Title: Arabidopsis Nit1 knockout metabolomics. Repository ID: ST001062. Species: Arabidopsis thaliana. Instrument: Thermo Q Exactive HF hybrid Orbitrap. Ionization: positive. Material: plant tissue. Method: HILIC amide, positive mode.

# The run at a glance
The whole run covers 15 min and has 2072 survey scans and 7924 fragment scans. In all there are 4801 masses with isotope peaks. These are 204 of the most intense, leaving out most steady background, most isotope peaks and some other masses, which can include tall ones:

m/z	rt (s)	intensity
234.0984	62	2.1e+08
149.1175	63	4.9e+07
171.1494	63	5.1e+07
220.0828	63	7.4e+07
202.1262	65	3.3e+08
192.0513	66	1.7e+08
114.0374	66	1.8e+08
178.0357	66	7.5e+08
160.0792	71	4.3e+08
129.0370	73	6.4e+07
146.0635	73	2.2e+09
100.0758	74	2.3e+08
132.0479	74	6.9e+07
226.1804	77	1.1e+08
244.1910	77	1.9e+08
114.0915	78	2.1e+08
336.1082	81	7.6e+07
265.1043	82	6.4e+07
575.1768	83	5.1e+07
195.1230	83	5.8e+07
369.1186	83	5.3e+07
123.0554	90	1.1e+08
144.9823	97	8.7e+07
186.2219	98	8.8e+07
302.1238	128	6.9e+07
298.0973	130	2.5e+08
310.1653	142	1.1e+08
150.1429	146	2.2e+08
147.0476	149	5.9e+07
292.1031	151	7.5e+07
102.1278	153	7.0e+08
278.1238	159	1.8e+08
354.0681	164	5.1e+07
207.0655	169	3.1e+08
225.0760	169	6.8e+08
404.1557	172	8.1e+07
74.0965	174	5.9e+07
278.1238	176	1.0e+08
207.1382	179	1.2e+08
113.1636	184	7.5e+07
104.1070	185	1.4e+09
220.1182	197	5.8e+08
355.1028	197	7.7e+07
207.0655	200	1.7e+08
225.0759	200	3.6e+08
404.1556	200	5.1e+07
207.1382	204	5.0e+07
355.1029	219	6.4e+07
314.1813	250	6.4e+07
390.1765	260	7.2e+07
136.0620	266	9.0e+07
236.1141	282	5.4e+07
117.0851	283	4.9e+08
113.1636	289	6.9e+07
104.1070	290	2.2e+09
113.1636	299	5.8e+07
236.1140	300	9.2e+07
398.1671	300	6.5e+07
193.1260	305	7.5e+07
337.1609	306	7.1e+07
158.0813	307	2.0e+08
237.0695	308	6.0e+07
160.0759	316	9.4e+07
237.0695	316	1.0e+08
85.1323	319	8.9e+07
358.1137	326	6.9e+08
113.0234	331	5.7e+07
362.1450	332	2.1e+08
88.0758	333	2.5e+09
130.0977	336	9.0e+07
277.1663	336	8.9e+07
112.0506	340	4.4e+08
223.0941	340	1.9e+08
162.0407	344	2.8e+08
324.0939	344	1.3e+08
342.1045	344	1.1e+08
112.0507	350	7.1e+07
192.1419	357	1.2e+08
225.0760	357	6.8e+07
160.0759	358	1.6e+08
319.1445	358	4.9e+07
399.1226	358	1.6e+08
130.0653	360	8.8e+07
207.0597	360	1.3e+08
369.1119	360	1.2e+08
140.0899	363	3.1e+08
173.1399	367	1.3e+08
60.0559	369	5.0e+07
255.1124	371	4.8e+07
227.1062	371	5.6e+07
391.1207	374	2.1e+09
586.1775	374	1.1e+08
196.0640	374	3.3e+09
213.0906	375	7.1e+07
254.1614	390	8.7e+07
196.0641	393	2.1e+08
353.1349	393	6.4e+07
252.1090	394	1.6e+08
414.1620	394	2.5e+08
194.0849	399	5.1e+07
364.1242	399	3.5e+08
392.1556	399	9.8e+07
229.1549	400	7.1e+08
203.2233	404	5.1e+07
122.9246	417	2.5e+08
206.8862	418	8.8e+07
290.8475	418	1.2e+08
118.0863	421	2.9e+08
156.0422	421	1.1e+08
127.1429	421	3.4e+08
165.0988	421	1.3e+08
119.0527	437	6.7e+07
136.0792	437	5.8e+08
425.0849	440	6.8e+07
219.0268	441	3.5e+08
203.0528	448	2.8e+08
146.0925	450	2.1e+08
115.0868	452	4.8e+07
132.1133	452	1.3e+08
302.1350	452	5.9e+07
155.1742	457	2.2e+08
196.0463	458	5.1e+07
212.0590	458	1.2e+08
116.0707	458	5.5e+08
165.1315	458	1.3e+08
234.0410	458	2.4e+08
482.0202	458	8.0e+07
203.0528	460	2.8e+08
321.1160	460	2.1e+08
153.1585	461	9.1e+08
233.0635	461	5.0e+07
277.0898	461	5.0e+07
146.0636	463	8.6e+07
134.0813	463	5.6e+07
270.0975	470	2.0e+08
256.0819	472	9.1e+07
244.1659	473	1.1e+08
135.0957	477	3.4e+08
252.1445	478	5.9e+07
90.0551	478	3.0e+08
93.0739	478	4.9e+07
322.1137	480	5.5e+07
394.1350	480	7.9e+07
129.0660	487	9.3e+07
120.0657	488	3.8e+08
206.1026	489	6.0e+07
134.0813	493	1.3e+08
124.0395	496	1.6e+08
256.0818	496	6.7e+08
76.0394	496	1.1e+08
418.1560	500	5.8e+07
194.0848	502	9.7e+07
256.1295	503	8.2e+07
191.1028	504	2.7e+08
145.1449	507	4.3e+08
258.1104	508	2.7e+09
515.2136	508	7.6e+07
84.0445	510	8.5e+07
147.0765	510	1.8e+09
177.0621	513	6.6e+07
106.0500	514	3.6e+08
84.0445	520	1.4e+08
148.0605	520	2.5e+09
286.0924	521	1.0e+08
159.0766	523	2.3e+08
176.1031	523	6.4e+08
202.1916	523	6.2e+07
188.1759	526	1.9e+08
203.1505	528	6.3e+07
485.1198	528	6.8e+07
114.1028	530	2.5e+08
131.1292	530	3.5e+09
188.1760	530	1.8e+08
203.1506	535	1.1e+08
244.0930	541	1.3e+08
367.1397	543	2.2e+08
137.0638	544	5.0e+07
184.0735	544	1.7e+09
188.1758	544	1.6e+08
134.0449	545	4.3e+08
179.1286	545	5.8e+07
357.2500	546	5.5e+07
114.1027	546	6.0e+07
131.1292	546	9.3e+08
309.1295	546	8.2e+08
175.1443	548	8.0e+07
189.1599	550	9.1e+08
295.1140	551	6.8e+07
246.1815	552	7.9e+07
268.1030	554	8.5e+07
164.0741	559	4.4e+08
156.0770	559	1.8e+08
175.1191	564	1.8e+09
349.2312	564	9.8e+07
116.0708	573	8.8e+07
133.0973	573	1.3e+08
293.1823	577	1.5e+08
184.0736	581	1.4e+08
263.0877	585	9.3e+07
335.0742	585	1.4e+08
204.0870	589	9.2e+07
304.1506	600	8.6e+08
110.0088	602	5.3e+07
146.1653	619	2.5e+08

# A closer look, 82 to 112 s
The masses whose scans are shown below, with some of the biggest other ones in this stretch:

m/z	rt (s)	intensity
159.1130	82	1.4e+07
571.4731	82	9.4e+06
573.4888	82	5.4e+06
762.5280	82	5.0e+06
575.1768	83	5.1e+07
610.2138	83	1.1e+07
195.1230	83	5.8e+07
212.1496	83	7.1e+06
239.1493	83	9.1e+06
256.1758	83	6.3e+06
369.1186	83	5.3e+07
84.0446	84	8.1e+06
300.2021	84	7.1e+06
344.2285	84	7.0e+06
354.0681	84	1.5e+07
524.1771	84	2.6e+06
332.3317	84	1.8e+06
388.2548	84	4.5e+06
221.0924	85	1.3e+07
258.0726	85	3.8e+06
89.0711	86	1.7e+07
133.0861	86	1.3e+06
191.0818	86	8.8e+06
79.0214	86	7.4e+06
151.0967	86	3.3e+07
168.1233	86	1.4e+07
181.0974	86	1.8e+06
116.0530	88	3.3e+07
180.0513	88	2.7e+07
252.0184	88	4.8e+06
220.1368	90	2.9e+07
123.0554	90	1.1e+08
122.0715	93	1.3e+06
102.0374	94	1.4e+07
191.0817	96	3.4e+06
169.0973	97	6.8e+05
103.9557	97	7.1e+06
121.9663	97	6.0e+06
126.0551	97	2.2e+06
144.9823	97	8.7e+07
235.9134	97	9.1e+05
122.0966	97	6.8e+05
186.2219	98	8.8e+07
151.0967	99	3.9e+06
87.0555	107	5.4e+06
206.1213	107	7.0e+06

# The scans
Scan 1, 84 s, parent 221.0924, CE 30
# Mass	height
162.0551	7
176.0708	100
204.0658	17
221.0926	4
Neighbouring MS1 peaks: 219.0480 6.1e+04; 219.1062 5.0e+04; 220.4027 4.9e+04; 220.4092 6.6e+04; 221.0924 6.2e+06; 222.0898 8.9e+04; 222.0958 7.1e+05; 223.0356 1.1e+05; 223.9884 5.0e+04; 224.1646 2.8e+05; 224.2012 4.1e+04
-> Ion C11H13N2O3+, likely [M+H]+ of C11H12N2O3; structure open. Confidence 0.98.
Ranked candidates for C11H12N2O3 [M+H]+: 5-hydroxy-l-tryptophan, NC(Cc1c[nH]c2ccc(O)cc12)C(=O)O 0.24; 2-(5-methoxy-2-oxo-1,3-dihydroindol-3-yl)acetamide, COc1ccc2c(c1)C(CC(N)=O)C(=O)N2 0.05; 2-(6-hydroxy-5-methoxy-1H-indol-3-yl)acetamide, COc1cc2c(CC(N)=O)c[nH]c2cc1O 0.05; something else 0.66
Annotated peaks: 162.0551 C9H8NO2+; 176.0708 C10H10NO2+; 204.0658 C11H10NO3+; 221.0926 C11H13N2O3+ precursor

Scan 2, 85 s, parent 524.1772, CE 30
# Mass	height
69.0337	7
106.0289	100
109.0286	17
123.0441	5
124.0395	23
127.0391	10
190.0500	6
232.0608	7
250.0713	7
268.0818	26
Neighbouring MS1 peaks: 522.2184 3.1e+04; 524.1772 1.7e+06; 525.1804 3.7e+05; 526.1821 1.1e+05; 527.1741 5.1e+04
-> The ion is C24H30NO12+. Confidence 0.99. Likely class: Organooxygen compounds.
Annotated peaks: 69.0337 C4H5O+; 106.0289 C6H4NO+; 109.0286 C6H5O2+; 123.0441 C7H7O2+; 124.0395 C6H6NO2+; 127.0391 C6H7O3+; 190.0500 C10H8NO3+; 232.0608 C12H10NO4+; 250.0713 C12H12NO5+; 268.0818 C12H14NO6+

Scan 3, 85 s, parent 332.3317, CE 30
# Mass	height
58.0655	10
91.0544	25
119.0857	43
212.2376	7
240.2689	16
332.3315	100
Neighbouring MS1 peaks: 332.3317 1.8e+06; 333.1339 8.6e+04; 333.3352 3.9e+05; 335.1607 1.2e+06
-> Ion formula probably C23H42N+. Confidence 0.79.
Annotated peaks: 58.0655 C3H8N+; 91.0544 C7H7+; 119.0857 C9H11+; 212.2376 C14H30N+; 240.2689 C16H34N+; 332.3315 C23H42N+ precursor

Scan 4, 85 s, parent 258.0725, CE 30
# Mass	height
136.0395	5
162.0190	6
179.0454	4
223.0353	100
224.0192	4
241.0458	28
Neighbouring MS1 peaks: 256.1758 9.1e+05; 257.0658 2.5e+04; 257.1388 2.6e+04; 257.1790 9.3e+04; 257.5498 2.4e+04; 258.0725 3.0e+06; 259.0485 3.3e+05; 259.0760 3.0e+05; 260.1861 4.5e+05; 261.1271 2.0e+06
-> Ion C9H12N3O6+, likely [M+NH4]+ of C9H8N2O6; structure open. Confidence 0.81.
Annotated peaks: 136.0395 C7H6NO2+; 223.0353 C9H7N2O5+; 241.0458 C9H9N2O6+

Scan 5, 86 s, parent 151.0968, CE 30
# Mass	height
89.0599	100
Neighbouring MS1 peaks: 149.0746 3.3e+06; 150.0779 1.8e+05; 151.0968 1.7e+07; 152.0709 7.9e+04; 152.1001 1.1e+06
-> Likely Triethylene glycol, OCCOCCOCCO (C6H14O4, [M+H]+). Confidence 0.73. Likely class: Organooxygen compounds.
Ranked candidates for C6H14O4 [M+H]+: Triethylene glycol, OCCOCCOCCO 0.73; something else 0.27
Annotated peaks: 89.0599 C4H9O2+ (piece *CCOCCO)

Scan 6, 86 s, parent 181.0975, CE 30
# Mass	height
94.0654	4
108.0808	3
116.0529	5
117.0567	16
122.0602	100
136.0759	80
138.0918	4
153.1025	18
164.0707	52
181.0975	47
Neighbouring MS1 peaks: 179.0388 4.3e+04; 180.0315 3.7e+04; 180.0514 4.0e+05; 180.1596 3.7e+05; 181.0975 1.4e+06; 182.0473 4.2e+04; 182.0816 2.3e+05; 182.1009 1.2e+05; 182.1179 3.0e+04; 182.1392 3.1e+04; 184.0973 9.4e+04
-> The ion is C9H13N2O2+. Confidence 0.99.
Annotated peaks: 94.0654 C6H8N+; 117.0567 C8H7N+•; 122.0602 C7H8NO+; 136.0759 C8H10NO+; 138.0918 C8H12NO+; 153.1025 C8H13N2O+; 164.0707 C9H10NO2+; 181.0975 C9H13N2O2+ precursor

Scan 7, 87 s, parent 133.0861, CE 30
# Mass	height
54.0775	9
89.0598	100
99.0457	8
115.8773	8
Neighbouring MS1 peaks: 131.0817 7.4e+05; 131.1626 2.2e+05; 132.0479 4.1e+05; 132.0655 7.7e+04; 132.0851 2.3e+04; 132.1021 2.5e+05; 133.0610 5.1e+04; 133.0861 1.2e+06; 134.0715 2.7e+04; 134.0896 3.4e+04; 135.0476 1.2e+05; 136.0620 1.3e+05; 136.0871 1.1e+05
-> Comes out with scan 5, and the two masses fit one molecule, C6H14O4, as [M+H]+ there and [M+H-H2O]+ here. That would make the ion C6H13O3+.
Annotated peaks: 89.0598 C4H9O2+

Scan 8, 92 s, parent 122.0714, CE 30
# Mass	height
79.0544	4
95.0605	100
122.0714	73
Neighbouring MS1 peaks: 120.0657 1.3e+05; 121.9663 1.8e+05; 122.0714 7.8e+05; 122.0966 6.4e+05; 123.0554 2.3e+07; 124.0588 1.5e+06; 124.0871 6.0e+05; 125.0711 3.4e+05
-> Ion C6H8N3+, likely [M+H]+ of C6H7N3; structure open. Confidence 0.96.
Annotated peaks: 95.0605 C5H7N2+; 122.0714 C6H8N3+ precursor

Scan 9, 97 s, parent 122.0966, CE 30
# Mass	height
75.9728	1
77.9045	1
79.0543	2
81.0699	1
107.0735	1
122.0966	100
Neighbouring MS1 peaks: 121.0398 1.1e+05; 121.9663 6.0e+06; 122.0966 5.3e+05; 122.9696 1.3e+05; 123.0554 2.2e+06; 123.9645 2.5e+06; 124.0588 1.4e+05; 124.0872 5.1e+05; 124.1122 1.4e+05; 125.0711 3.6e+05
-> The ion is C8H12N+. Confidence 1.00.
Annotated peaks: 79.0543 C6H7+; 81.0699 C6H9+; 107.0735 C7H9N+•; 122.0966 C8H12N+ precursor

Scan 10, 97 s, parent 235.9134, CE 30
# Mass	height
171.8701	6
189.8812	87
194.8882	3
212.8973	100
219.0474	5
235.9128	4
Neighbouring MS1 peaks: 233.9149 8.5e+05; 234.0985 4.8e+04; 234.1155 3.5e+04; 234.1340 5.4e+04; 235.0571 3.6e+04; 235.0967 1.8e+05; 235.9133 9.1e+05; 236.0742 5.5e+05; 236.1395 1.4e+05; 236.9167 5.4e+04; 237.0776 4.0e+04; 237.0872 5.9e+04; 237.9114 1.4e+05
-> Reads as inorganic or metal-containing ion. Confidence 0.80.

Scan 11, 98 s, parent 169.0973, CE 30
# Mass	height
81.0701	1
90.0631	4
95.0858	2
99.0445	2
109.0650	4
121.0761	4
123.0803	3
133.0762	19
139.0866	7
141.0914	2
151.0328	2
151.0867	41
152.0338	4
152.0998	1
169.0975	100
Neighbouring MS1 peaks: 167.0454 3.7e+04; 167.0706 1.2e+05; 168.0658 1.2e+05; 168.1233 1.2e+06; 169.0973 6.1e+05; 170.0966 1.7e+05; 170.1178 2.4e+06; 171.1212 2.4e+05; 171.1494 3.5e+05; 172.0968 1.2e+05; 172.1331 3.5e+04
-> Ion C8H13N2O2+, likely [M+H]+ of C8H12N2O2; structure open. Confidence 0.94.
Ranked candidates for C8H12N2O2 [M+H]+: 2-[5-(2-hydroxyethyl)pyrazin-2-yl]ethanol, OCCc1cnc(CCO)cn1 0.34; 2-[3-(2-hydroxyethyl)pyrazin-2-yl]ethanol, OCCc1nccnc1CCO 0.25; something else 0.41
Annotated peaks: 99.0445 C5H7O2+; 109.0650 C7H9O+; 121.0761 C7H9N2+; 133.0762 C8H9N2+; 139.0866 C7H11N2O+; 151.0867 C8H11N2O+; 169.0975 C8H13N2O2+ precursor

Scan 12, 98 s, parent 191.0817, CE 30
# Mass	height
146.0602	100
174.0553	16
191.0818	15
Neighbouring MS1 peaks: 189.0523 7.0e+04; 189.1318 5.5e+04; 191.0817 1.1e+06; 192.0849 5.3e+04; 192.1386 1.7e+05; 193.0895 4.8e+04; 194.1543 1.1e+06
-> The ion is C10H11N2O2+. Confidence 1.00. Likely class: Indoles and derivatives.
Annotated peaks: 146.0602 C9H8NO+; 174.0553 C10H8NO2+; 191.0818 C10H11N2O2+ precursor

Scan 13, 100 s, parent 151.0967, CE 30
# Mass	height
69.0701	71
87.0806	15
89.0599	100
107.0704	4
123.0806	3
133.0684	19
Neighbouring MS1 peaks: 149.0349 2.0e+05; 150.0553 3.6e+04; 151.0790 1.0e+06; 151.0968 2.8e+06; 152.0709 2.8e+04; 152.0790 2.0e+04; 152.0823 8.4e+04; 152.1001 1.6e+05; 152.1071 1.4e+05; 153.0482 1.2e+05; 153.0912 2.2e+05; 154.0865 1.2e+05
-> Ion C6H15O4+, likely [M+H]+ of C6H14O4; structure open. Confidence 1.00. Likely class: Organooxygen compounds.
Ranked candidates for C6H14O4 [M+H]+: Triethylene glycol, OCCOCCOCCO 0.34; 1-[1-(1-hydroxyethoxy)ethoxy]ethanol, CC(O)OC(C)OC(C)O 0.04; 1-[1-(2-hydroxyethoxy)ethoxy]ethanol, CC(O)OC(C)OCCO 0.03; something else 0.59
Annotated peaks: 69.0701 C5H9+; 87.0806 C5H11O+; 89.0599 C4H9O2+; 107.0704 C4H11O3+

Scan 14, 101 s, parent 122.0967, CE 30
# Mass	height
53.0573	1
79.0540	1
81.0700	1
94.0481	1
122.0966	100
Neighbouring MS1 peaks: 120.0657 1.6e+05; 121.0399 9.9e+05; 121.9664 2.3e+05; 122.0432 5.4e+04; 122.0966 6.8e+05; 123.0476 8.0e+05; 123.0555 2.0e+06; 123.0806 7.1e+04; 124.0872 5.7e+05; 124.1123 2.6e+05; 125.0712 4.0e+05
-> The ion is C8H12N+. Confidence 0.99.
Annotated peaks: 79.0540 C6H7+; 81.0700 C6H9+; 122.0966 C8H12N+ precursor

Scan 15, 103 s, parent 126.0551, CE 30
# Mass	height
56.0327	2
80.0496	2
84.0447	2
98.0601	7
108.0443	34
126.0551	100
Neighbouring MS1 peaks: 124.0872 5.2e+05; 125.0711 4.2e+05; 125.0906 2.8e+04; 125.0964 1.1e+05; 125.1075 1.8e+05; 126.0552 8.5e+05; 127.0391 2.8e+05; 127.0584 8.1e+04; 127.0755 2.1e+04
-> The ion is C6H8NO2+. Confidence 1.00.
Annotated peaks: 80.0496 C5H6N+; 84.0447 C4H6NO+; 98.0601 C5H8NO+; 108.0443 C6H6NO+; 126.0551 C6H8NO2+ precursor

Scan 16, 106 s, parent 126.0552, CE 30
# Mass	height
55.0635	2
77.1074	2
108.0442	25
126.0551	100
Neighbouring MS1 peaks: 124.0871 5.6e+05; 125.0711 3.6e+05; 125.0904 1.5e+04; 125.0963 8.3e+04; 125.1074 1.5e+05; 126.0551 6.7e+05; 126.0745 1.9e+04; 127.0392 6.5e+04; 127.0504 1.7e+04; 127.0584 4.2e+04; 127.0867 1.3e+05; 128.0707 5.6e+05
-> The ion is C6H8NO2+. Confidence 0.98.
Annotated peaks: 108.0442 C6H6NO+; 126.0551 C6H8NO2+ precursor

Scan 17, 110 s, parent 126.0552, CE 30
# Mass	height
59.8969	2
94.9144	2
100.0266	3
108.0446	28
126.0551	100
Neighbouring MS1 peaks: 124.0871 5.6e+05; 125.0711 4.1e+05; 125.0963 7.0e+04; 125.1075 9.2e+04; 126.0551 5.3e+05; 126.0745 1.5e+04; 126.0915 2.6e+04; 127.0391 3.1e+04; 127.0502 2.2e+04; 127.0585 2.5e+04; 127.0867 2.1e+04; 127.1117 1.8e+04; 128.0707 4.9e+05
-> The ion is C6H8NO2+. Confidence 0.98.
Annotated peaks: 108.0446 C6H6NO+; 126.0551 C6H8NO2+ precursor

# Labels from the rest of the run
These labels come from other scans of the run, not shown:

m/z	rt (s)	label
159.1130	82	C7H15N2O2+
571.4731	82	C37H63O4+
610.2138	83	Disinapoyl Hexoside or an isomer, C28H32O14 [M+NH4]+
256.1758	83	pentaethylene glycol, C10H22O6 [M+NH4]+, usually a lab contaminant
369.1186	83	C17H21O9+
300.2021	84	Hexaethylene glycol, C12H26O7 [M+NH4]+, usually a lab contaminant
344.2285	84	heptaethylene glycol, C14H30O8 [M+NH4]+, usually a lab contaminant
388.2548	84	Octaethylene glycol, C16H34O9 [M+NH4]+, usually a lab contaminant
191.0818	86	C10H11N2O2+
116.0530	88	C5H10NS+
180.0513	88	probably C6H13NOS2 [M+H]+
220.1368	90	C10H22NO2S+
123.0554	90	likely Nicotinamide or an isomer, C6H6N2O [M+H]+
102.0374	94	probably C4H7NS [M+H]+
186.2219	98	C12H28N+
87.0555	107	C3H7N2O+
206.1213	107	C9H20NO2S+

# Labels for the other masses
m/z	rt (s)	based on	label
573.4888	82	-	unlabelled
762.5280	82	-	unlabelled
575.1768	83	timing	probably [M+H-H2O]+ of the molecule that gives 610.2138 (Disinapoyl Hexoside or an isomer)
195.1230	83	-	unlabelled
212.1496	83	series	likely a PEG-type polymer or detergent, one of a series with steps of C2H4O
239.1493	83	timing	probably [M+H]+ of the molecule that gives 256.1758 (pentaethylene glycol), usually a lab contaminant
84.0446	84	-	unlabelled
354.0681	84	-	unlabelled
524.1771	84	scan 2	C24H30NO12+
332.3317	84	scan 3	tentatively C23H42N+
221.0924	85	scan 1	probably C11H12N2O3 [M+H]+
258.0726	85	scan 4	probably C9H8N2O6 [M+NH4]+
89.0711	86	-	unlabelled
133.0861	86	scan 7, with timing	probably [M+H-H2O]+ of the molecule that gives 151.0967 (likely Triethylene glycol), usually a lab contaminant
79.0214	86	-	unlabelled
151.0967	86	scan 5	likely Triethylene glycol, C6H14O4 [M+H]+, usually a lab contaminant
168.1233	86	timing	probably [M+NH4]+ of the molecule that gives 151.0967 (likely Triethylene glycol), usually a lab contaminant
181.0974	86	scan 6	C9H13N2O2+
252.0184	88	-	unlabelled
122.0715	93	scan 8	probably C6H7N3 [M+H]+
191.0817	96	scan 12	C10H11N2O2+
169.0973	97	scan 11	probably C8H12N2O2 [M+H]+
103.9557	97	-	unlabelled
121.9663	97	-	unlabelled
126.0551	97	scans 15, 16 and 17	C6H8NO2+
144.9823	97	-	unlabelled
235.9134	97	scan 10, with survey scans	probably an isotope peak of 233.9150
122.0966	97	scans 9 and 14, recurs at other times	C8H12N+ (perhaps background, or a peak's tail)
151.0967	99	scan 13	probably C6H14O4 [M+H]+

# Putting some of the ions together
- At 83 s, 2 masses probably come from one molecule, Disinapoyl Hexoside or an isomer (C28H32O14): 610.2138 [M+NH4]+ and 575.1768 [M+H-H2O]+.
- At 83 s, 2 masses probably come from one molecule, pentaethylene glycol (C10H22O6), usually a lab contaminant: 256.1758 [M+NH4]+ and 239.1493 [M+H]+.
- At 86 s, 3 masses probably come from one molecule, likely Triethylene glycol (C6H14O4), usually a lab contaminant: 151.0967 [M+H]+, 168.1233 [M+NH4]+ and 133.0861 [M+H-H2O]+.